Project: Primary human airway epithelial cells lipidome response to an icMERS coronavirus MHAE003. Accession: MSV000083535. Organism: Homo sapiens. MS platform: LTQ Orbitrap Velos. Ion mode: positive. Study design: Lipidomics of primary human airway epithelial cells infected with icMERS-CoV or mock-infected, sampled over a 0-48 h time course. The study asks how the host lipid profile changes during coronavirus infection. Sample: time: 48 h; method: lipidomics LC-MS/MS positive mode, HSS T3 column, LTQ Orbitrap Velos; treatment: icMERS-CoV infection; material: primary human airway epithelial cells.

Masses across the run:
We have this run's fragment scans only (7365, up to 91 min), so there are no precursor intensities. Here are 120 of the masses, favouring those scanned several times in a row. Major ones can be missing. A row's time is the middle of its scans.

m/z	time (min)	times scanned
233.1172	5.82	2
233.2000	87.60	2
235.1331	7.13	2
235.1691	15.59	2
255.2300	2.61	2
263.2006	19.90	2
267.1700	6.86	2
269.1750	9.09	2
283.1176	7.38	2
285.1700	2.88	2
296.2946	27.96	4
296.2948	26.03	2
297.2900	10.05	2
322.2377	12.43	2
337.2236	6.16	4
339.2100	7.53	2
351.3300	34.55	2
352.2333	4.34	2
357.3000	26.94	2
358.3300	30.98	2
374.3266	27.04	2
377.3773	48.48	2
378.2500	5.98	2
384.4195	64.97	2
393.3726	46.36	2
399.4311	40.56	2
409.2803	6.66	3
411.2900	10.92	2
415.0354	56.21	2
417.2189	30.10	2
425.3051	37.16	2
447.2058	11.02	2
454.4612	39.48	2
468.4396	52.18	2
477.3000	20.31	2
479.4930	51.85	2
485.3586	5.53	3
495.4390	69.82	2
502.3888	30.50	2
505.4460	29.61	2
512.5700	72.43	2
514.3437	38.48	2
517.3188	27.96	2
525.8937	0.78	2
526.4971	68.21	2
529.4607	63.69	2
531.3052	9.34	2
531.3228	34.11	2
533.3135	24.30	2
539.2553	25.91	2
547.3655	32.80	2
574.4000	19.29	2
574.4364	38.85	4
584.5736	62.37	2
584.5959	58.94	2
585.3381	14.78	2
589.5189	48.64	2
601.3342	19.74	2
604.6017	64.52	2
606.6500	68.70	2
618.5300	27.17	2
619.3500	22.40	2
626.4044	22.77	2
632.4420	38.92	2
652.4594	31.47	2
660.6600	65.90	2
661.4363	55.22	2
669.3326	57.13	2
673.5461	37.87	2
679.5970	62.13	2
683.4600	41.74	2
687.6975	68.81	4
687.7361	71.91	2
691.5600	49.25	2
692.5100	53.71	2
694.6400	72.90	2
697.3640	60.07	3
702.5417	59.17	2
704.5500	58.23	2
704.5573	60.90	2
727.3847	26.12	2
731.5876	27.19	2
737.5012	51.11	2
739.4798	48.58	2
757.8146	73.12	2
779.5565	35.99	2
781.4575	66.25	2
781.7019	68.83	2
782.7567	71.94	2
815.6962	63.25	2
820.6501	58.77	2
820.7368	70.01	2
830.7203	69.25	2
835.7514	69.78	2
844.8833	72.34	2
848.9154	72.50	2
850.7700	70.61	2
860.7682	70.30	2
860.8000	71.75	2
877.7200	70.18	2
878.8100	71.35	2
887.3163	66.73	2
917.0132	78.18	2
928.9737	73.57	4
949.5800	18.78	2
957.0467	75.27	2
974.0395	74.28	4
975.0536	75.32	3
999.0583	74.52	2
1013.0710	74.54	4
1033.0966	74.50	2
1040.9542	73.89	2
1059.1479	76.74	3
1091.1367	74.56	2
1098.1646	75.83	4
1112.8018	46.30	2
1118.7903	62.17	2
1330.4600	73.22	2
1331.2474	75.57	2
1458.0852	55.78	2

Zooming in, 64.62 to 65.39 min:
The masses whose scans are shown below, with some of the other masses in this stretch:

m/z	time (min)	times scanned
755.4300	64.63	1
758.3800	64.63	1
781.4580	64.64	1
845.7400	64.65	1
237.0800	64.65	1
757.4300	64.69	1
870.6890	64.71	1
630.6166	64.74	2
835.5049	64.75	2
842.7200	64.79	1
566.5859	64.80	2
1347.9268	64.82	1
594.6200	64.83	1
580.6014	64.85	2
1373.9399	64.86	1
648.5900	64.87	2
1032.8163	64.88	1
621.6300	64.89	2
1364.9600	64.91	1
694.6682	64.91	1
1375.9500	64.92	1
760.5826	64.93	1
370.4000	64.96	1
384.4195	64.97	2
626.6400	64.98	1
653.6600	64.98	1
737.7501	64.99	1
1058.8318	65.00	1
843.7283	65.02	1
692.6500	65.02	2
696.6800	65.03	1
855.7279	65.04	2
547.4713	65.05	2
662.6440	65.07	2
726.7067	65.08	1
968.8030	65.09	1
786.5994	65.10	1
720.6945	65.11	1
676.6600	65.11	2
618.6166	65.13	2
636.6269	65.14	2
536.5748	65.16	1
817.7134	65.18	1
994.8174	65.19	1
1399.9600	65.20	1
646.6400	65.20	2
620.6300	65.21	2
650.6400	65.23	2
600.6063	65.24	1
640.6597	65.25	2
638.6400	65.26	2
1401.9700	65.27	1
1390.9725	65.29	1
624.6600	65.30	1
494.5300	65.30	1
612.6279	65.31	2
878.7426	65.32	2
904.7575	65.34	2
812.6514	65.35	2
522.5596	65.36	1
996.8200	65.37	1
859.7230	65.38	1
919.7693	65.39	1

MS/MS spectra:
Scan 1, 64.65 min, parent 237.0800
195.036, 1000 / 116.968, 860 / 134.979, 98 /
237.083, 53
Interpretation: Likely inorganic or metal-containing ion. Confidence 0.93.

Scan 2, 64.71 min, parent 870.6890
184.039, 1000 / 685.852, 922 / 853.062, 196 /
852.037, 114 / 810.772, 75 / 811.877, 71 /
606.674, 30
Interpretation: Tentative composition C50H97NO8P+. A better scan would help confirm this.

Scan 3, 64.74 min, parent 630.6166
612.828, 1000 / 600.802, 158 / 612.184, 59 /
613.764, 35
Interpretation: The ion is C42H80NO2+. A better scan would help confirm this. Much of the strong signal is not assigned to this ion.

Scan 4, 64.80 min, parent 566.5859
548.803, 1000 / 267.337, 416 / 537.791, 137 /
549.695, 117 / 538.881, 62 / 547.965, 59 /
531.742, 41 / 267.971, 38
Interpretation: The ion is C37H76NO2+. A better scan would help confirm this. Much of the strong signal is not assigned to this ion.

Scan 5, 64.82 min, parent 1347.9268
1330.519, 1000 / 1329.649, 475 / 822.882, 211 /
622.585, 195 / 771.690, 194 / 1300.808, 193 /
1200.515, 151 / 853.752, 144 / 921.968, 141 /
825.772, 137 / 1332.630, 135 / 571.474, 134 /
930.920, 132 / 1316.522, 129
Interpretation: Tentative composition C71H138NaO17P2+. Much of the strong signal is not assigned to this ion.

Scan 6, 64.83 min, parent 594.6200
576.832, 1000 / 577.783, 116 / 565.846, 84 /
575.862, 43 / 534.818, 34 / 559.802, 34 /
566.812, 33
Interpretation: Likely inorganic or metal-containing ion. Confidence 0.80.

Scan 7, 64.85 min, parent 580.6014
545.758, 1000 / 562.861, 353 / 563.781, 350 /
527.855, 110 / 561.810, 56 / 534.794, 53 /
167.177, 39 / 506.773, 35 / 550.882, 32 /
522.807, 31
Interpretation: Tentative composition C38H78NO2+. A better scan would help confirm this. Much of the strong signal is not assigned to this ion.

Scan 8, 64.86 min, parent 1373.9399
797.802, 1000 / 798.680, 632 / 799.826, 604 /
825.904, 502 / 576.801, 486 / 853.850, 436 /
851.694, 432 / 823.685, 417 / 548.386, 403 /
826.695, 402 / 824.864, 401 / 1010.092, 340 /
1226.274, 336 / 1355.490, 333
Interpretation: Tentative composition C75H139O17P2+. This ion alone may not settle the call. Much of the strong signal is not assigned to this ion.

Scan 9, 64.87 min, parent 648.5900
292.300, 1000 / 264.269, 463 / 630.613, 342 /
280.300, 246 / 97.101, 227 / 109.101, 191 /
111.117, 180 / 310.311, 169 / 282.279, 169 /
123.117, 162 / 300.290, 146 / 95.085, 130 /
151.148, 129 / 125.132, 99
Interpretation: Tentative composition C39H79NNaO4+. This ion alone may not settle the call. Confidence 0.86.
Peaks:
95.085 C7H11+
97.101 C7H13+
109.101 C8H13+
111.117 C8H15+
123.117 C9H15+
125.132 C9H17+
151.148 C11H19+
264.269 C18H34N+
280.300 C19H38N+
282.279 C18H36NO+
292.300 C20H38N+
300.290 C18H38NO2+
310.311 C20H40NO+

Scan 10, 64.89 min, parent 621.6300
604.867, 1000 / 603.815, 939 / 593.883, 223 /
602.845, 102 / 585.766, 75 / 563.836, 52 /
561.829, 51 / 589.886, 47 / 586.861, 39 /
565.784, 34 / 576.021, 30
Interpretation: Tentative composition C40H81N2O2+. This ion alone may not settle the call.

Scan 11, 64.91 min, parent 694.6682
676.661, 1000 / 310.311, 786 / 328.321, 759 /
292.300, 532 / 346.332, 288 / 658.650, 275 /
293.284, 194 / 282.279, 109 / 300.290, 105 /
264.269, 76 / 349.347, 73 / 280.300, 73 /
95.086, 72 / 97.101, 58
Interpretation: C44H88NO4+; most likely C44H87NO4 as [M+H]+. No structure assigned. Confidence 0.96.
Peaks:
95.086 C7H11+
97.101 C7H13+
264.269 C18H34N+
280.300 C19H38N+
282.279 C18H36NO+
292.300 C20H38N+
293.284 C20H37O+
300.290 C18H38NO2+
310.311 C20H40NO+
328.321 C20H42NO2+
346.332 C20H44NO3+
349.347 C24H45O+
658.650 C44H84NO2+ (loss of 2 H2O)
676.661 C44H86NO3+ (loss of H2O)

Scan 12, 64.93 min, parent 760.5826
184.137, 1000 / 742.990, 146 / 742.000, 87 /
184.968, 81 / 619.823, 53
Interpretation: The ion is C42H83NO8P+. Confidence 0.97.

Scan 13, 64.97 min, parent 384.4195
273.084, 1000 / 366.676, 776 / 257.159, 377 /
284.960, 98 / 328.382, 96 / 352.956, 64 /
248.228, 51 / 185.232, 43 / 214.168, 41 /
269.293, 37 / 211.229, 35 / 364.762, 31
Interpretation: The ion is C25H54NO+. A better scan would help confirm this. Much of the strong signal is not assigned to this ion.

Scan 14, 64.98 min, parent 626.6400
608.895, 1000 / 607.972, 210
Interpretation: Likely inorganic or metal-containing ion. A better scan would help confirm this. Confidence 0.78.

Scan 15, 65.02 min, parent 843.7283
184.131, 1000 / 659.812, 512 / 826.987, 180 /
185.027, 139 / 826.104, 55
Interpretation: Tentative composition C49H100N2O6P+. A better scan would help confirm this. Much of the strong signal is not assigned to this ion.

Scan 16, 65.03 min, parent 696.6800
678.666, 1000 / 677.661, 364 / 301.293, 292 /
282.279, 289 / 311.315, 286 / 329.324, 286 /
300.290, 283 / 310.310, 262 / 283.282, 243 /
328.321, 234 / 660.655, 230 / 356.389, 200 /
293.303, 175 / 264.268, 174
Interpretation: Tentative composition C44H90NO4+. A better scan would help confirm this.

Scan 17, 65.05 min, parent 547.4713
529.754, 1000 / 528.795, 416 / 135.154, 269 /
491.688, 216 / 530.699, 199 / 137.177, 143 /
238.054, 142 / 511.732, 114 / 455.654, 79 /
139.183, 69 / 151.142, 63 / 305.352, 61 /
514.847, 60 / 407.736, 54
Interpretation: The ion is C35H63O4+. A better scan would help confirm this.

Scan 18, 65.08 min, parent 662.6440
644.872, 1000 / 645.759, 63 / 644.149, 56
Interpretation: The ion is C43H84NO3+. A better scan would help confirm this. Much of the strong signal is not assigned to this ion.

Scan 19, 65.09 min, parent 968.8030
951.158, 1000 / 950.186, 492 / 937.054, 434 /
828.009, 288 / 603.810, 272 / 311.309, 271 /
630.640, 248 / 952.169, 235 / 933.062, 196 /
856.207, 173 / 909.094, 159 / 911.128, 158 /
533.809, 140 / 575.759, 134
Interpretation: Tentative composition C57H111NO8P+. A better scan would help confirm this. Much of the strong signal is not assigned to this ion.

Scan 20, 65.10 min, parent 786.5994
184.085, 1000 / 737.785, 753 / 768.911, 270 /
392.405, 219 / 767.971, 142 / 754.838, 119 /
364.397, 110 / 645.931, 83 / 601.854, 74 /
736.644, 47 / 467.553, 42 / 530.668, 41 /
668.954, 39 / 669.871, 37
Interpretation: Tentative composition C44H85NO8P+.

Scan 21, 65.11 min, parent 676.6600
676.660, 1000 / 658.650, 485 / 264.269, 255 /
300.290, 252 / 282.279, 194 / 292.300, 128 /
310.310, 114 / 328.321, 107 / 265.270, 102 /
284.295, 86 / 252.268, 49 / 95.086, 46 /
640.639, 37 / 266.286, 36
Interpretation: Level 3: Cer 44:2;O2 | C44H85NO3 | [M+H]+. Sum composition; the individual chains are not resolved.
Peaks:
95.086 C7H11+
252.268 C17H34N+
264.269 C18H34N+
266.286 C18H36N+
282.279 C18H36NO+
284.295 C18H38NO+
292.300 C20H38N+
300.290 C18H38NO2+
310.310 C20H40NO+
328.321 C20H42NO2+
640.639 C44H82NO+ (loss of 2 H2O)
658.650 C44H84NO2+ (loss of H2O)
676.660 precursor

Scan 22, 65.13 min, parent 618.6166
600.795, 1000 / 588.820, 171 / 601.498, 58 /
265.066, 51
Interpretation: The ion is C41H80NO2+. A better scan would help confirm this. Much of the strong signal is not assigned to this ion.

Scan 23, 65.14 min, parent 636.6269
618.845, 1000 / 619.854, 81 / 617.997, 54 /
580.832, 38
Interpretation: Tentative composition C41H82NO3+. A better scan would help confirm this.

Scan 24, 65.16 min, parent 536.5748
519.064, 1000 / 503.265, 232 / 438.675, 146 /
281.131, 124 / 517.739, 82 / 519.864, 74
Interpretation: Tentative composition C36H74NO+.

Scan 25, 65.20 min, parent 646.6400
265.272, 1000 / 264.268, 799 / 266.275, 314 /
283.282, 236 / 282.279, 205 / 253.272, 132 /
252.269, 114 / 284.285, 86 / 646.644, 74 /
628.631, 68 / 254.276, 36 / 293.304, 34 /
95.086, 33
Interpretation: Tentative composition C43H82NO2+. The selected precursor is its M+2 isotope peak.

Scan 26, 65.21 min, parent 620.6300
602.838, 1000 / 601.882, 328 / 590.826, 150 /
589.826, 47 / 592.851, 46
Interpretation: Likely inorganic or metal-containing ion. A better scan would help confirm this. Confidence 0.78.

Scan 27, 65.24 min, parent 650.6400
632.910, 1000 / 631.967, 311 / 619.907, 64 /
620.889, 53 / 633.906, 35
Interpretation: The ion is C42H84NO3+. A better scan would help confirm this. Much of the strong signal is not assigned to this ion.

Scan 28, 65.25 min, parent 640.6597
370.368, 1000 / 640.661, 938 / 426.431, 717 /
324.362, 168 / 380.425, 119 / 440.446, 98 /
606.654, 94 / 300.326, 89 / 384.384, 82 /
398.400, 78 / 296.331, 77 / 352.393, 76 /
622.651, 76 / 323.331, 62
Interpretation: Tentative composition C41H86NO3+. Confidence 0.81.
Peaks:
296.331 C20H42N+
300.326 C19H42NO+
323.331 C22H43O+
324.362 C22H46N+
352.393 C24H50N+
370.368 C23H48NO2+
380.425 C26H54N+
384.384 C24H50NO2+
398.400 C25H52NO2+
426.431 C27H56NO2+
440.446 C28H58NO2+
622.651 C41H84NO2+ (loss of H2O)
640.661 precursor

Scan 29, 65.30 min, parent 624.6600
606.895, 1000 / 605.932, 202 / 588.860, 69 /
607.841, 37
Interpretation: Likely inorganic or metal-containing ion. Confidence 0.80.

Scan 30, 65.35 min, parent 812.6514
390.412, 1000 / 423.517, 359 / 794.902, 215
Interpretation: Tentatively the lipid PE 42:1 (C47H92NO8P, [M+H-H2O]+). Confidence 0.51.
Peaks:
390.412 C27H52N+

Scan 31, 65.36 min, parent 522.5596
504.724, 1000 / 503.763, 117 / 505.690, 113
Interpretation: The ion is C35H72NO+. A better scan would help confirm this.

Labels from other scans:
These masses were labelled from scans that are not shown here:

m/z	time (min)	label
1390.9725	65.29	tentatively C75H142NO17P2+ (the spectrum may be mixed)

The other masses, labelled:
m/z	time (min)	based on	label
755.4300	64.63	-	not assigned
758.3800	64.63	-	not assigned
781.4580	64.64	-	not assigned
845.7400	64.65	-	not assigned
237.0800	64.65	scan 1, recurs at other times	probably an inorganic or metal-containing ion (perhaps background, or a peak's tail)
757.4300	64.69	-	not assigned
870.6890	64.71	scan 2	tentatively C50H97NO8P+
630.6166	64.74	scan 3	probably C42H80NO2+ (the spectrum may be mixed)
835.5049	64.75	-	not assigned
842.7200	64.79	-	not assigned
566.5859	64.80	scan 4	probably C37H76NO2+ (the spectrum may be mixed)
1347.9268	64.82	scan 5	tentatively C71H138NaO17P2+ (the spectrum may be mixed)
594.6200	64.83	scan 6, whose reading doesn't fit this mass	not assigned
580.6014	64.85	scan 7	tentatively C38H78NO2+ (the spectrum may be mixed)
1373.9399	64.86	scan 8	tentatively C75H139O17P2+ (the spectrum may be mixed)
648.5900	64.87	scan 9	tentatively C39H79NNaO4+
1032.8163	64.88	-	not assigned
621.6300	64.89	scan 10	tentatively C40H81N2O2+
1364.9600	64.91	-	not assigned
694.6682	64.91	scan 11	probably C44H87NO4 [M+H]+
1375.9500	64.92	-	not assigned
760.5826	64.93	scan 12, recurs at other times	C42H83NO8P+ (perhaps background, or a peak's tail)
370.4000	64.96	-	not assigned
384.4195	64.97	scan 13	probably C25H54NO+ (the spectrum may be mixed)
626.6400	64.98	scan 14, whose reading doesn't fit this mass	not assigned
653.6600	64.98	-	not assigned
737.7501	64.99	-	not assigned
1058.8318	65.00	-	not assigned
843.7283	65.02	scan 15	tentatively C49H100N2O6P+ (the spectrum may be mixed)
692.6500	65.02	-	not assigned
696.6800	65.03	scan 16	tentatively C44H90NO4+
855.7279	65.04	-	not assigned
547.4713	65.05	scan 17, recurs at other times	probably C35H63O4+ (perhaps background, or a peak's tail)
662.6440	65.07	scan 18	probably C43H84NO3+ (the spectrum may be mixed)
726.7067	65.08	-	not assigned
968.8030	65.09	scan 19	tentatively C57H111NO8P+ (the spectrum may be mixed)
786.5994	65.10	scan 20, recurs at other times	tentatively C44H85NO8P+ (perhaps background, or a peak's tail)
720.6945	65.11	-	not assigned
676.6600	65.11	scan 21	Cer 44:2;O2, C44H85NO3 [M+H]+
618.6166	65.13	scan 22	probably C41H80NO2+ (the spectrum may be mixed)
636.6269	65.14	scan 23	tentatively C41H82NO3+
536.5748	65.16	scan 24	tentatively C36H74NO+
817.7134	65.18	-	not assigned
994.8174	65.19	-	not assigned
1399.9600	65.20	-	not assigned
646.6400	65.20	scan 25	perhaps an isotope peak of C43H82NO2+
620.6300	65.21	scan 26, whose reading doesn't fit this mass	not assigned
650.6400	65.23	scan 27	probably C42H84NO3+ (the spectrum may be mixed)
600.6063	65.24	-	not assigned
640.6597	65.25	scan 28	tentatively C41H86NO3+
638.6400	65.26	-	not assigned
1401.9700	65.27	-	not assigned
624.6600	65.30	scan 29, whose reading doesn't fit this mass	not assigned
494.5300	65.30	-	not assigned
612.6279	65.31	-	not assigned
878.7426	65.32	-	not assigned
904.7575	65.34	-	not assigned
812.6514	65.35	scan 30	tentatively PE 42:1, C47H92NO8P [M+H-H2O]+
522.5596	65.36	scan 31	probably C35H72NO+
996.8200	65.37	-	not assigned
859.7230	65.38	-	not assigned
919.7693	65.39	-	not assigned